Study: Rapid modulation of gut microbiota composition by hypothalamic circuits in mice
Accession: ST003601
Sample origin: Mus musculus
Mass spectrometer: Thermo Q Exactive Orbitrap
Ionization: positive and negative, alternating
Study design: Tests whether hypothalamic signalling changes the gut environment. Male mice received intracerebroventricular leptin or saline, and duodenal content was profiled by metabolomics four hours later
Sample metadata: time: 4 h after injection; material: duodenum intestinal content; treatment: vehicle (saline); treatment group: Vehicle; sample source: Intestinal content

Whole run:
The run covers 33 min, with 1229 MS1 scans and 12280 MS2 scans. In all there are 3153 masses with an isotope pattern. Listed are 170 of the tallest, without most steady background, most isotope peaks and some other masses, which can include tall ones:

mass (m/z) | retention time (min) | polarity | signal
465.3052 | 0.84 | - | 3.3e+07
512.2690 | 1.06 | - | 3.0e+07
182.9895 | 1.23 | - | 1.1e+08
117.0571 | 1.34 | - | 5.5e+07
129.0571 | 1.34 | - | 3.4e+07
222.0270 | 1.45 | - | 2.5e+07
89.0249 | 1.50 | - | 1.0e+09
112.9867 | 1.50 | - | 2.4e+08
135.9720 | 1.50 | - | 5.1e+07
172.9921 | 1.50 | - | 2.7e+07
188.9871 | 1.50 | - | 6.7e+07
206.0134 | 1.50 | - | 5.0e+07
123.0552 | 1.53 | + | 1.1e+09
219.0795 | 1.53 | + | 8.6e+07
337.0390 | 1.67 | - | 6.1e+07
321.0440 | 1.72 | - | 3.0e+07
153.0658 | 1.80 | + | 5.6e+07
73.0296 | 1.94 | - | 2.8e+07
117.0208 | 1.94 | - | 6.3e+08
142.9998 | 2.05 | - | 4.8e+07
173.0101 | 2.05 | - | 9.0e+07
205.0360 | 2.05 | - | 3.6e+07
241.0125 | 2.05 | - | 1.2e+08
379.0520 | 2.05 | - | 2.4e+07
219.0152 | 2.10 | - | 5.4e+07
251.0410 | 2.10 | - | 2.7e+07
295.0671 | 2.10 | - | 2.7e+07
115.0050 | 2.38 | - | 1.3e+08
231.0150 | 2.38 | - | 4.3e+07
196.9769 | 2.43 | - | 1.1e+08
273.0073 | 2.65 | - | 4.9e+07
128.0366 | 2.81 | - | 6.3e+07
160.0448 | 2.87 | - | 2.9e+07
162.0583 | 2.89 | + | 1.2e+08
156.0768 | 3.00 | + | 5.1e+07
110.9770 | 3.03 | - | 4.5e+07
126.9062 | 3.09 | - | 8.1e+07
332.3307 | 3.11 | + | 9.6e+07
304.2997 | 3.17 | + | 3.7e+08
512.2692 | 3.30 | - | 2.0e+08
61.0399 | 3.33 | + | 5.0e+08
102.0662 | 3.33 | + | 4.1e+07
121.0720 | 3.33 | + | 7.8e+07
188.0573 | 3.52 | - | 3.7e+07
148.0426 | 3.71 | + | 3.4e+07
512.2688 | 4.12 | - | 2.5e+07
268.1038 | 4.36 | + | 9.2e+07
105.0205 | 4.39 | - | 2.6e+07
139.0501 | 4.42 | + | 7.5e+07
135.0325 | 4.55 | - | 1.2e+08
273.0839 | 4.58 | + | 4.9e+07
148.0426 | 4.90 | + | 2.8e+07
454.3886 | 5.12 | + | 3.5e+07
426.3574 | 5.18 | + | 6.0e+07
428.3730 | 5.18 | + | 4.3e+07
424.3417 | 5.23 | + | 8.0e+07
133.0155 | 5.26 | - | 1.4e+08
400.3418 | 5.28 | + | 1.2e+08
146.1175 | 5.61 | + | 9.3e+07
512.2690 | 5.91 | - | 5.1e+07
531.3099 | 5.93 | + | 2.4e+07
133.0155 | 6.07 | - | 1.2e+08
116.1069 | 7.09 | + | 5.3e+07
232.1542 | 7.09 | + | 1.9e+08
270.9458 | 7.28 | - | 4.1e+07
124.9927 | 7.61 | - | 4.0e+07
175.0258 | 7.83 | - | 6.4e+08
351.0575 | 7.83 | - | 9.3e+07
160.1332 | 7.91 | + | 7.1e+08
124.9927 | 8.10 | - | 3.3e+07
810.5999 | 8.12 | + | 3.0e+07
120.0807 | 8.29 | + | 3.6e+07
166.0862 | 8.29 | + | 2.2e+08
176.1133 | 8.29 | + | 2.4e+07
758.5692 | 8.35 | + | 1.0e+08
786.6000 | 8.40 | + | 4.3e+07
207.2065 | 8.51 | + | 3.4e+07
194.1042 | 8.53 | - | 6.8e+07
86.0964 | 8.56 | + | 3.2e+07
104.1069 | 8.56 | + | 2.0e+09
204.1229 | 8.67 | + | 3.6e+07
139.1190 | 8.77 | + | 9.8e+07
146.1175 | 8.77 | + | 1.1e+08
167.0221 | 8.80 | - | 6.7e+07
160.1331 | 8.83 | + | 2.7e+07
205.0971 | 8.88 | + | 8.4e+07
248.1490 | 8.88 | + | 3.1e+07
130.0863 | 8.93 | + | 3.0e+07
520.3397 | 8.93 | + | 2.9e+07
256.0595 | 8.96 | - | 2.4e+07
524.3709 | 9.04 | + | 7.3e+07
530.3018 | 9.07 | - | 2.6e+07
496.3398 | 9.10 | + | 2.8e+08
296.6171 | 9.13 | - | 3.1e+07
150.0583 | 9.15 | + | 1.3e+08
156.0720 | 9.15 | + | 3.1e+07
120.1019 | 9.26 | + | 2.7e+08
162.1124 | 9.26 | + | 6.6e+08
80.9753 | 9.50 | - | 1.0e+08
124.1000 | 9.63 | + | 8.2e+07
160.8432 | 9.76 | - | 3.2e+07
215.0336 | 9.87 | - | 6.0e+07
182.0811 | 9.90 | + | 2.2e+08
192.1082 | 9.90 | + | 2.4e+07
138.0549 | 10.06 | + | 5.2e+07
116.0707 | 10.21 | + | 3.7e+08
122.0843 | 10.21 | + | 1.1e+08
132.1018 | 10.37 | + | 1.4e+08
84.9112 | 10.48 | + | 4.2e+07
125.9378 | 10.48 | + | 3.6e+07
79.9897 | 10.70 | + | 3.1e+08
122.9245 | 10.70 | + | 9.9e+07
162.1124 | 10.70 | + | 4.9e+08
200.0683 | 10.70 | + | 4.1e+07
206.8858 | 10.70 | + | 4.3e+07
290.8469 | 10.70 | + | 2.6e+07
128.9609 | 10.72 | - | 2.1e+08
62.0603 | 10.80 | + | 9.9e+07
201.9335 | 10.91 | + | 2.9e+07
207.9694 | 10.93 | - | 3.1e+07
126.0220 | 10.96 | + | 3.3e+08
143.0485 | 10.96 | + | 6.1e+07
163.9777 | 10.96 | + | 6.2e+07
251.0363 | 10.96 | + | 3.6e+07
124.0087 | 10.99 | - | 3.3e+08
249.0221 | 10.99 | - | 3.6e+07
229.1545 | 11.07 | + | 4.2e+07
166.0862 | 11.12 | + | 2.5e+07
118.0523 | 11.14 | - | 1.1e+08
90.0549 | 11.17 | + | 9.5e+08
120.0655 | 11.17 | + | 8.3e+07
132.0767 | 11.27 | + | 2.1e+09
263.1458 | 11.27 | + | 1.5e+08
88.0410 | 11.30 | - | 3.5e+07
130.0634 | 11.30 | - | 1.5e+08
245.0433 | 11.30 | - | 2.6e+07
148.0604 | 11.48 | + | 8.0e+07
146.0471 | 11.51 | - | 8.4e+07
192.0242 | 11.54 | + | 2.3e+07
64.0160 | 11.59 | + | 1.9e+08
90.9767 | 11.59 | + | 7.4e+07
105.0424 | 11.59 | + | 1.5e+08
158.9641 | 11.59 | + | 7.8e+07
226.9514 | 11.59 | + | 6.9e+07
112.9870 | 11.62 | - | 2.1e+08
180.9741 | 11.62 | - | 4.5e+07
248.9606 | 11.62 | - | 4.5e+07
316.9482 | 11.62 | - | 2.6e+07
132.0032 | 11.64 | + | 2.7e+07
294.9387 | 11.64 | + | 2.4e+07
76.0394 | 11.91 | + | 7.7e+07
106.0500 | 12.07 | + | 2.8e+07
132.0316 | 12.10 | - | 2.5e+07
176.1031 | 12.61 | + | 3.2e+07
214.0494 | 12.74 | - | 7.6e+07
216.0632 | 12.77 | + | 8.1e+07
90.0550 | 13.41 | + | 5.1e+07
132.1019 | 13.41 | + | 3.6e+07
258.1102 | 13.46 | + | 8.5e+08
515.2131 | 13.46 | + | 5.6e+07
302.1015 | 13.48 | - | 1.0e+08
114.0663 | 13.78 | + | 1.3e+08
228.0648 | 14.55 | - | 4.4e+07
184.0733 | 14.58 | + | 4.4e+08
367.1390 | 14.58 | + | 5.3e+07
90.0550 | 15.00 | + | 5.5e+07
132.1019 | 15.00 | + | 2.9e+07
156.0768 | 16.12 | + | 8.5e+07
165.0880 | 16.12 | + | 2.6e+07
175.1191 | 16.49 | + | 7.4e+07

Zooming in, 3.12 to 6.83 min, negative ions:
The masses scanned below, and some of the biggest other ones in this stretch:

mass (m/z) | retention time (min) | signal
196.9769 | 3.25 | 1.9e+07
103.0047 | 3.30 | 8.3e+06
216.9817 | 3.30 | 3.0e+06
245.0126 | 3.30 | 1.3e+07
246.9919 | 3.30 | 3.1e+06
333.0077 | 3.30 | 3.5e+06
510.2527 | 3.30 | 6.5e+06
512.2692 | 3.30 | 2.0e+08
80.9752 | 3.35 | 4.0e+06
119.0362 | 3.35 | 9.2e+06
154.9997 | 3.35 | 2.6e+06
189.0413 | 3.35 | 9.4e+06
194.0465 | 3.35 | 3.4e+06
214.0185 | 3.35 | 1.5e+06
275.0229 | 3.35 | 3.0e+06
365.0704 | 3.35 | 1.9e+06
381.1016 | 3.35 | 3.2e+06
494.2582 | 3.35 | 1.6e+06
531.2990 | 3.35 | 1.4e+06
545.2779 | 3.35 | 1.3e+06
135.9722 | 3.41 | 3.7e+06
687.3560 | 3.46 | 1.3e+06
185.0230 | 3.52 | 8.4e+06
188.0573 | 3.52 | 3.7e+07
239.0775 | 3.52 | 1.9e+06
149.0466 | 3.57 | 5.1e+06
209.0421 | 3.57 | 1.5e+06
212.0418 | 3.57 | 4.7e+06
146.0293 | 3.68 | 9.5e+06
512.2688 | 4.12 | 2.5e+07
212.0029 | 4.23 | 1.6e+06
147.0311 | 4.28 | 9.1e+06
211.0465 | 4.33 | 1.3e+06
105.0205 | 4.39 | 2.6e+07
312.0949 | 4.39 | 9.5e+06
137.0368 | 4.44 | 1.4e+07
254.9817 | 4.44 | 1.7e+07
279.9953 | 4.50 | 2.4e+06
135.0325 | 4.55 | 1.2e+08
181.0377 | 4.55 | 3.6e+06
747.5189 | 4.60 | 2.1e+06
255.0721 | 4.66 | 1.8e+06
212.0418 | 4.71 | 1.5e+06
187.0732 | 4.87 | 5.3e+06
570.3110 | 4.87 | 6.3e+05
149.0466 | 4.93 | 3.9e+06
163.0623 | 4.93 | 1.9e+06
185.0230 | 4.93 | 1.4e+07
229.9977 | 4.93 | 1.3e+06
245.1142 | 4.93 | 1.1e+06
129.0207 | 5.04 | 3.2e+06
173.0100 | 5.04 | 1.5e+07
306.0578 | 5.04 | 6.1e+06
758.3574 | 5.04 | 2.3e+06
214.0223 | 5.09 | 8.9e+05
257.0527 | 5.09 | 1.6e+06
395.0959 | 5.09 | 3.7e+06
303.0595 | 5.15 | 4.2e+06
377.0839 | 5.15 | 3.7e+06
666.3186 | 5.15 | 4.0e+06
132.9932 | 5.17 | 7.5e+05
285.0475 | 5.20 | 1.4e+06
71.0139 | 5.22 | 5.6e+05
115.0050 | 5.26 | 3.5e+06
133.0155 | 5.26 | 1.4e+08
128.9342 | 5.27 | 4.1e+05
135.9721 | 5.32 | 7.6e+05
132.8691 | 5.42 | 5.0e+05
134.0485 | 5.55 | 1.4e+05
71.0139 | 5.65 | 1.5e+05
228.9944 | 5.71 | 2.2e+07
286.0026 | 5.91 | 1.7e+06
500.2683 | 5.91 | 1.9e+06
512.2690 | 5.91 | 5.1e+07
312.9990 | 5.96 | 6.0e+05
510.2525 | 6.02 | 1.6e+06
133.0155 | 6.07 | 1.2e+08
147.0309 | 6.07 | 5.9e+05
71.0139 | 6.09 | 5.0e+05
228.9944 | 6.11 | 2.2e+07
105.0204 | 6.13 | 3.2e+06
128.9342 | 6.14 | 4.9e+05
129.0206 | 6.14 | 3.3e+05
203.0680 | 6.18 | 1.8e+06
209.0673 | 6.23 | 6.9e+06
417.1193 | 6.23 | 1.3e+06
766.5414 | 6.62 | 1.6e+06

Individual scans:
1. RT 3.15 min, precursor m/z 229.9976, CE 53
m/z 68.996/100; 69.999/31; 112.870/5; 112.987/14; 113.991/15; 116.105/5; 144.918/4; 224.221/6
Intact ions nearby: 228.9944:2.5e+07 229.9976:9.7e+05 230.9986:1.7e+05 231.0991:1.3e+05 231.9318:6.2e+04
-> Composition C4H3F6O4-; not identified further. (p = 0.96) Likely class: Organooxygen compounds. What was isolated is the M+1 isotope of that ion.

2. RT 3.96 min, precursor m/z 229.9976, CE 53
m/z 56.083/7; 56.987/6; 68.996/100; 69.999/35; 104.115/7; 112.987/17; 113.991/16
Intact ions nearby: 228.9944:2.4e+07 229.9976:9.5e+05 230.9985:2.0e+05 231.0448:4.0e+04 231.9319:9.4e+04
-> Tentative composition C4H3F6O4-. What was isolated is the M+1 isotope of that ion. (p = 0.85)

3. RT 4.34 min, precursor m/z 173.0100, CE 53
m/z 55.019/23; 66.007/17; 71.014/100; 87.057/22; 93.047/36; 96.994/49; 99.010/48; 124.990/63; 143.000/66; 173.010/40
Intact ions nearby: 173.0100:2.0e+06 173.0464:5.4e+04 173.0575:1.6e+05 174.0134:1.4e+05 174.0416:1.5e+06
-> [M-H]- of C6H6O6; a weak lead is Dehydroascorbic acid, O=C1OC(C(O)CO)C(=O)C1=O or something close to it. (p = 0.51).
Candidates for C6H6O6 [M-H]-, with the chance of each:
Dehydroascorbic acid, O=C1OC(C(O)CO)C(=O)C1=O, p=0.22
not listed, p=0.78
Assigned peaks:
173.010: C6H5O6- (precursor)
143.000: C5H3O5-
96.994: C4HO3-
71.014: C3H3O2-
55.019: C3H3O-

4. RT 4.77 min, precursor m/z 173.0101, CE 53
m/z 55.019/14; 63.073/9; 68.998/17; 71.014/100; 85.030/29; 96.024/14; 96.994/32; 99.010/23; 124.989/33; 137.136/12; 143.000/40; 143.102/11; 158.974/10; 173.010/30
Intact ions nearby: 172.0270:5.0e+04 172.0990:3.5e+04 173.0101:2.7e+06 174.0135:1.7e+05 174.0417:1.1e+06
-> [M-H]- of C6H6O6; a weak lead is Dehydroascorbic acid, O=C1OC(C(O)CO)C(=O)C1=O or something close to it.

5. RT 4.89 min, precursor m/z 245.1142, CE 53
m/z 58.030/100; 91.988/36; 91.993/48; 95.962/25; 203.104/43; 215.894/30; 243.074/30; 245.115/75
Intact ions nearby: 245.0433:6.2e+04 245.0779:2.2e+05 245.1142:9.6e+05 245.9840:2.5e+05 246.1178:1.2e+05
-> Tentative composition C10H17N2O5-. This scan alone may not settle the call.

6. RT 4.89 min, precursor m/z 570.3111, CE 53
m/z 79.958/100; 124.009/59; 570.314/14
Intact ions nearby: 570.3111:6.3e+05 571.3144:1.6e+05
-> Tentative composition C29H48NO8S-. (p = 0.64)

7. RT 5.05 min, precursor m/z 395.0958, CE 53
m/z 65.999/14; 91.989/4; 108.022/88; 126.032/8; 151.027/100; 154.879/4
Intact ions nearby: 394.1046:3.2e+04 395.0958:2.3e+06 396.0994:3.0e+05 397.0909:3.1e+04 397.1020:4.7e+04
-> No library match. Formula: undetermined.

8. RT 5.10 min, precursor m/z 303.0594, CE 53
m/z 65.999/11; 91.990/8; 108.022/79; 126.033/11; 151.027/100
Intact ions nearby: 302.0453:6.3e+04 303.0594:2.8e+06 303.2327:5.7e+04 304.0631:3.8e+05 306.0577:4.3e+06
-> Possibly a dimer of the ion at 151.027. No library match. Formula candidates: C7H16N2O9P- 0.22.

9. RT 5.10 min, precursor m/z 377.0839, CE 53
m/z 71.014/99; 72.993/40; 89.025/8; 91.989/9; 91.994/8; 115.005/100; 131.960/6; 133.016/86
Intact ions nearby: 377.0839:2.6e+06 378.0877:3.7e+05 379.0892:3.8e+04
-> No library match. Formula: undetermined. Small ions: 72.993 C2HO3-, 71.014 C3H3O2-.

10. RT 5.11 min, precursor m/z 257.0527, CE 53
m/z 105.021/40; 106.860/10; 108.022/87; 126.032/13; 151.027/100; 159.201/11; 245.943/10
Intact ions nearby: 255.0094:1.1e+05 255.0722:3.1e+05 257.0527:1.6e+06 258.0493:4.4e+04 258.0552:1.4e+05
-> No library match. Formula candidates: C8H9N4O6- 0.89. The first would be C8H10N4O6 as [M-H]-. Under C8H9N4O6-: fragment formulas: 126.032 C4H4N3O2-, 105.021 C4HN4-.

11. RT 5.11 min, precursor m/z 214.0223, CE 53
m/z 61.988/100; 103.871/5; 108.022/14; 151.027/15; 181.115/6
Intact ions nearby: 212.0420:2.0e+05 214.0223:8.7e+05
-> Tentative composition C5H4N5O5-. (p = 0.78)

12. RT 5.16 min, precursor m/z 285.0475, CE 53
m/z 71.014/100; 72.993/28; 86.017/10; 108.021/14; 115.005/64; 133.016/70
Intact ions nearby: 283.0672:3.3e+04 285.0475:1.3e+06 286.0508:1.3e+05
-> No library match. Formula: undetermined. Small ions: 72.993 C2HO3-, 71.014 C3H3O2-.

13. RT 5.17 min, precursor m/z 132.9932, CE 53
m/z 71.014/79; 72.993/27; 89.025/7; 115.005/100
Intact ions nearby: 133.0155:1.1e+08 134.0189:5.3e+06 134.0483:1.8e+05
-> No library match. Formula: undetermined. Small ions: 71.014 C3H3O2-. The spectrum may be mixed.

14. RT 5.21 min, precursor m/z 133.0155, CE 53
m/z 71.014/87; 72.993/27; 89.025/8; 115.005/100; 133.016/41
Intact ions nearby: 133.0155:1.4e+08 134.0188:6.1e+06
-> Tentative composition C5HN4O-. This scan alone may not settle the call.

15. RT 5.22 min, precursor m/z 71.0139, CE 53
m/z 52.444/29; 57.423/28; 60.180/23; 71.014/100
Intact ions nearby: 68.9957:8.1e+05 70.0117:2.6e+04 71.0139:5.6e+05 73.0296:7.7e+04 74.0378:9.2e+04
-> Tentative composition C3H3O2-. May be an in-source fragment.

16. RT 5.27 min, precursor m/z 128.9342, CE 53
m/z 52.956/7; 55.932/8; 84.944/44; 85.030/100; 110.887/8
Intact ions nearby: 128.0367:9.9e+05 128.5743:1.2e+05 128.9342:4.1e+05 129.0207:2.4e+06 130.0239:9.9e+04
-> Likely inorganic or metal-containing ion. (p = 0.65) The spectrum may be mixed.

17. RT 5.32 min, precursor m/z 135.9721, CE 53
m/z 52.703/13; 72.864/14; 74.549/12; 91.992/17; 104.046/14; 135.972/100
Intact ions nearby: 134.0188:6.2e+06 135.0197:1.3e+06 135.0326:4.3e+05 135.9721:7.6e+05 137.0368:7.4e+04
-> Likely inorganic or metal-containing ion. This scan alone may not settle the call. (p = 0.78)

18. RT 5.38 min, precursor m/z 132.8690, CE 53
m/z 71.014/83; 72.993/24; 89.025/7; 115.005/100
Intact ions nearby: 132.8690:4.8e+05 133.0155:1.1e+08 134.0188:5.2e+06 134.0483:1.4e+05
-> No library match. Formula: undetermined. The spectrum may be mixed.

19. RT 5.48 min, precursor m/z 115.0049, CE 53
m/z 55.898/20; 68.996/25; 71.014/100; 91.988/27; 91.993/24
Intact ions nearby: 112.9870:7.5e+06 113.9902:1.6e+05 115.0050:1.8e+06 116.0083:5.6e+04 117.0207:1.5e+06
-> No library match. Formula: undetermined. Precursor loses CO2 to 71.014. Small ions: 71.014 C3H3O2-.

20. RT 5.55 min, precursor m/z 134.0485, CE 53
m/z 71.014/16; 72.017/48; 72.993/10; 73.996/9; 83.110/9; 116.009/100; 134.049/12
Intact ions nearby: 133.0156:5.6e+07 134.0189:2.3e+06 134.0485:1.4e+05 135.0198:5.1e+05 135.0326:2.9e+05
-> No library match. Formula: undetermined. The spectrum may be mixed.

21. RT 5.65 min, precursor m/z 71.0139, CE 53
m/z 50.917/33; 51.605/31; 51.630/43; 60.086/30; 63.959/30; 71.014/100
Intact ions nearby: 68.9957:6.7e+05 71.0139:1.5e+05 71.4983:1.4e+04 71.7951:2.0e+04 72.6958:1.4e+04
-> Composition C3H3O2-; not identified further. Much of the strong signal is not assigned to this ion.

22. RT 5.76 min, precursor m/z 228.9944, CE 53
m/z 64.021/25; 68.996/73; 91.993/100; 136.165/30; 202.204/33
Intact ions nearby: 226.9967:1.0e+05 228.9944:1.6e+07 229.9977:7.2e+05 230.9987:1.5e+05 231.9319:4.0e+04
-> Composition C4H3F6O4-; not identified further. This scan alone may not settle the call.

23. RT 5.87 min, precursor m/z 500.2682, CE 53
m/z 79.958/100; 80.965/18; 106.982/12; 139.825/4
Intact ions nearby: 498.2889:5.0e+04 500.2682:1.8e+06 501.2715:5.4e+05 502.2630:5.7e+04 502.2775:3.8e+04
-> [M-H]- of C25H43NO7S; probably CC(CC(=O)NCCS(=O)(=O)O)C1CCC2C3C(O)CC4CC(O)CCC4(C)C3CC(O)C12C or a near isomer. (p = 0.83). Likely class: Steroids and steroid derivatives.
Candidates for C25H43NO7S [M-H]-, with the chance of each:
CC(CC(=O)NCCS(=O)(=O)O)C1CCC2C3C(O)CC4CC(O)CCC4(C)C3CC(O)C12C, p=0.16
CC(CC(=O)NCCS(=O)(=O)O)C1CCC2C3C(O)C(O)C4CC(O)CCC4(C)C3CCC12C (in silico), p=0.04
CC12CCC(O)CC1CC(O)C1C2CC(O)C2(C)C(CCCC(=O)NCCS(=O)(=O)O)CCC12, p=0.03
not listed, p=0.77
Assigned peaks:
80.965: HO3S-

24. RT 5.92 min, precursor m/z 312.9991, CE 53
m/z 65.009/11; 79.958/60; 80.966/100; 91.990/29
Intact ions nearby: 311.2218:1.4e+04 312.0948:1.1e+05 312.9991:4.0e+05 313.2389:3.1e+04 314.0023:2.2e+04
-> Likely inorganic or metal-containing ion. This scan alone may not settle the call. (p = 0.78)

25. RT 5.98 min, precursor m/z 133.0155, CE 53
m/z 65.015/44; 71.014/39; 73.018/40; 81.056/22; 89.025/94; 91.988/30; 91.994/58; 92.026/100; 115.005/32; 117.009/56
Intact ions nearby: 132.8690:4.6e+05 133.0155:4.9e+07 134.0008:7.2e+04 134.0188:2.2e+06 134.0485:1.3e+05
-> Tentative composition C5HN4O-. This scan alone may not settle the call. Much of the strong signal is not assigned to this ion.

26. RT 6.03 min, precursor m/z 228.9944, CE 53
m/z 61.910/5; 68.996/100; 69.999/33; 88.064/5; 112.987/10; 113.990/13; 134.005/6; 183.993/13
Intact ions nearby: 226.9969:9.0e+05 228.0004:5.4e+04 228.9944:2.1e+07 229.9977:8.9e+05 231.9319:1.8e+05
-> Composition C4H3F6O4-; not identified further. (p = 0.97). Likely class: Organooxygen compounds. This scan alone may not settle the call.
Assigned peaks:
68.996: CF3-

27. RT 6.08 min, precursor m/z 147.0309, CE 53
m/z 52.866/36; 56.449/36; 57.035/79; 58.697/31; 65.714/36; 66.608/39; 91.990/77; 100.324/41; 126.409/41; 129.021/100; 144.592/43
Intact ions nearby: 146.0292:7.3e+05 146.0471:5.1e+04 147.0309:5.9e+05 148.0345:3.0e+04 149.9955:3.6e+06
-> Tentative composition C5H7O5-. Much of the strong signal is not assigned to this ion.

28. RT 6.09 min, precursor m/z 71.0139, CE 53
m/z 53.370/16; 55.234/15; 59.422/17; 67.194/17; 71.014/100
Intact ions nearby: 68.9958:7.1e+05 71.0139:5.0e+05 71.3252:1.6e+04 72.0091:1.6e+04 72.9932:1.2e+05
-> Tentative composition C3H3O2-. May be an in-source fragment.

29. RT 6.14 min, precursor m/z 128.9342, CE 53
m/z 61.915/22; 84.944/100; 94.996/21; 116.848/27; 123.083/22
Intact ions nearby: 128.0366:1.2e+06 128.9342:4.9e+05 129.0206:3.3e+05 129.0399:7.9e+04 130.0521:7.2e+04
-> Likely inorganic or metal-containing ion. (p = 0.65) The spectrum may be mixed.

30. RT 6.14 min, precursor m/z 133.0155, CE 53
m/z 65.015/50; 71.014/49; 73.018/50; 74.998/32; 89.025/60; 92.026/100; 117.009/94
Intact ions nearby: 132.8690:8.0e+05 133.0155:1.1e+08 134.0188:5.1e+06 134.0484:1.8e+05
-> Tentative composition C5HN4O-. Much of the strong signal is not assigned to this ion.

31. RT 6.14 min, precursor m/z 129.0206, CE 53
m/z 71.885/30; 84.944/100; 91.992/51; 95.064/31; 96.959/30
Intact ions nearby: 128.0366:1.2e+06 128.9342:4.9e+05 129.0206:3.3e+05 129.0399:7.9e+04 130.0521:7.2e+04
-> Likely inorganic or metal-containing ion. (p = 0.65) The spectrum may be mixed.

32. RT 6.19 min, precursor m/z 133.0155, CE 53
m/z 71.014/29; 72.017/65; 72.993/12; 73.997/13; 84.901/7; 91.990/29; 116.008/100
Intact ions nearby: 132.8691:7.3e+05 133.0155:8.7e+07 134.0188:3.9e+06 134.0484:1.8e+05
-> Tentative composition C5HN4O-. This scan alone may not settle the call. Much of the strong signal is not assigned to this ion.

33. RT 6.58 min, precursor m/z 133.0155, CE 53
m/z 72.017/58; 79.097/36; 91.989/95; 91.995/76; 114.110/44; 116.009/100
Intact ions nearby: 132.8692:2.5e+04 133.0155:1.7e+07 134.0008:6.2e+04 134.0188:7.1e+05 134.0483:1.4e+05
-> Tentative composition C5HN4O-. This scan alone may not settle the call. Much of the strong signal is not assigned to this ion.

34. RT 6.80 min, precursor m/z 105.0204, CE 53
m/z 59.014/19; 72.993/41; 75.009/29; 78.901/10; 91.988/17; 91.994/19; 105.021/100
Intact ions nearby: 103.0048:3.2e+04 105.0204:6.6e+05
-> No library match. Formula: undetermined. Precursor loses CH2O to 75.009, CH4O to 72.993. Small ions: 75.009 C2H3O3-, 72.993 C2HO3-, 59.014 C2H3O2-.

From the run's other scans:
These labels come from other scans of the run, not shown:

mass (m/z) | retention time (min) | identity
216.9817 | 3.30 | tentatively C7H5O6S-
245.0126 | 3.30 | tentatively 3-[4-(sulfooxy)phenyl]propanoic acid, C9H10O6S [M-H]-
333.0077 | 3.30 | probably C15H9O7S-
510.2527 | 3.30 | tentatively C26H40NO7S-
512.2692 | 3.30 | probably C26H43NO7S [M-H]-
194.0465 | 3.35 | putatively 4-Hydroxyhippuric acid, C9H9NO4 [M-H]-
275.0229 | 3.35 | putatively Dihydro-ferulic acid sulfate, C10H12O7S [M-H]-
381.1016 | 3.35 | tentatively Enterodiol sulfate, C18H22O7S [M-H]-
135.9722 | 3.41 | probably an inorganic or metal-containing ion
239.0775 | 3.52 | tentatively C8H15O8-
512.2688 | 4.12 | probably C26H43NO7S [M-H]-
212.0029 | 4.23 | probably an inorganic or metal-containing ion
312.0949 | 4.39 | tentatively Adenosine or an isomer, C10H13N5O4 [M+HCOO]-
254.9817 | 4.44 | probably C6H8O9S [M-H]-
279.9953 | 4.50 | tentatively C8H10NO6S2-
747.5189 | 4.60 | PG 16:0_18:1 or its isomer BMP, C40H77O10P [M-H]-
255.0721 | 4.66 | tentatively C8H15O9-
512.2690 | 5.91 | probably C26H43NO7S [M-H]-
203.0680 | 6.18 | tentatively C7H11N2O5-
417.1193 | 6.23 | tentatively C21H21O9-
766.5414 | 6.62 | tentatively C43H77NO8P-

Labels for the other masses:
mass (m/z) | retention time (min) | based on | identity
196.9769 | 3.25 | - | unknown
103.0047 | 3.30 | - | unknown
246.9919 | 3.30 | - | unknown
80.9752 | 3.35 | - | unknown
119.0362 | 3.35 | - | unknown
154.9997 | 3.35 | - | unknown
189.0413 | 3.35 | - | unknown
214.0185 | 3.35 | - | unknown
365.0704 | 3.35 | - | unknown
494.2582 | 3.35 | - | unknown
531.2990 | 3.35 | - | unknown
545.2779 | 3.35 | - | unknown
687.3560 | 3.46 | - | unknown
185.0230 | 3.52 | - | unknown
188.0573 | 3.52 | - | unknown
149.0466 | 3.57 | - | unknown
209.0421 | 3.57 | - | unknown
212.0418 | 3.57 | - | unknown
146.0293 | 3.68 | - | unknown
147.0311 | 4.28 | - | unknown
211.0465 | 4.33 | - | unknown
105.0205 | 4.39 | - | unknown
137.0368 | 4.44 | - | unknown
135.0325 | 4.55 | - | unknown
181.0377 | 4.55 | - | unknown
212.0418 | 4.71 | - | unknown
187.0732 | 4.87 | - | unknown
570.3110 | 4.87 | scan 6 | tentatively C29H48NO8S-
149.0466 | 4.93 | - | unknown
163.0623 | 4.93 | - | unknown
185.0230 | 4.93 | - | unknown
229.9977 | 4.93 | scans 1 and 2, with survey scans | probably an isotope peak of 226.9969
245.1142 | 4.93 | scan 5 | tentatively C10H17N2O5-
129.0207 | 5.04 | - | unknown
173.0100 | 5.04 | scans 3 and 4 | tentatively Dehydroascorbic acid or an isomer, C6H6O6 [M-H]-
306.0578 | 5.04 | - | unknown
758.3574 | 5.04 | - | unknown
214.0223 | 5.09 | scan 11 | tentatively C5H4N5O5-
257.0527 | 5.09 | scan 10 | unknown
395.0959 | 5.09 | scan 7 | unknown
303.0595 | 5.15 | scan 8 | unknown
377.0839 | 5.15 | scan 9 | unknown
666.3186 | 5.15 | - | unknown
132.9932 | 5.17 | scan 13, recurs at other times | unknown (perhaps background, or a peak's tail)
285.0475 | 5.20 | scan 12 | unknown
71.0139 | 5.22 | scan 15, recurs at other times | tentatively C3H3O2- (perhaps background, or a peak's tail)
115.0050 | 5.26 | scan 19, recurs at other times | unknown (perhaps background, or a peak's tail)
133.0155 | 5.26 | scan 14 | tentatively C5HN4O-
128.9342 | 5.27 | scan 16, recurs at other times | probably an inorganic or metal-containing ion (perhaps background, or a peak's tail)
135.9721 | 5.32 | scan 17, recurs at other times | probably an inorganic or metal-containing ion (perhaps background, or a peak's tail)
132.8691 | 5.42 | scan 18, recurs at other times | unknown (perhaps background, or a peak's tail)
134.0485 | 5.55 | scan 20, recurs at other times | unknown (perhaps background, or a peak's tail)
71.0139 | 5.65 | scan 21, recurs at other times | probably C3H3O2- (the spectrum may be mixed) (perhaps background, or a peak's tail)
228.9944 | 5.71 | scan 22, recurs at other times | probably C4H3F6O4- (perhaps background, or a peak's tail)
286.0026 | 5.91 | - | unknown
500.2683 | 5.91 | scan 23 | likely CC(CC(=O)NCCS(=O)(=O)O)C1CCC2C3C(O)CC4CC(O)CCC4(C)C3CC(O)C12C or an isomer, C25H43NO7S [M-H]-
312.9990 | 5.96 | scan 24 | probably an inorganic or metal-containing ion
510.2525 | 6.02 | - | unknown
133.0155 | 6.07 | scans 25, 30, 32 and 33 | tentatively C5HN4O- (the spectrum may be mixed)
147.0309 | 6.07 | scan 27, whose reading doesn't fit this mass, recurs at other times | unknown (perhaps background, or a peak's tail)
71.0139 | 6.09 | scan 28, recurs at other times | tentatively C3H3O2- (perhaps background, or a peak's tail)
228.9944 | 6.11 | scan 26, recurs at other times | probably C4H3F6O4- (perhaps background, or a peak's tail)
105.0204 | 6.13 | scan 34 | unknown
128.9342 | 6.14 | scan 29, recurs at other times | probably an inorganic or metal-containing ion (perhaps background, or a peak's tail)
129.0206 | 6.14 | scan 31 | probably an inorganic or metal-containing ion
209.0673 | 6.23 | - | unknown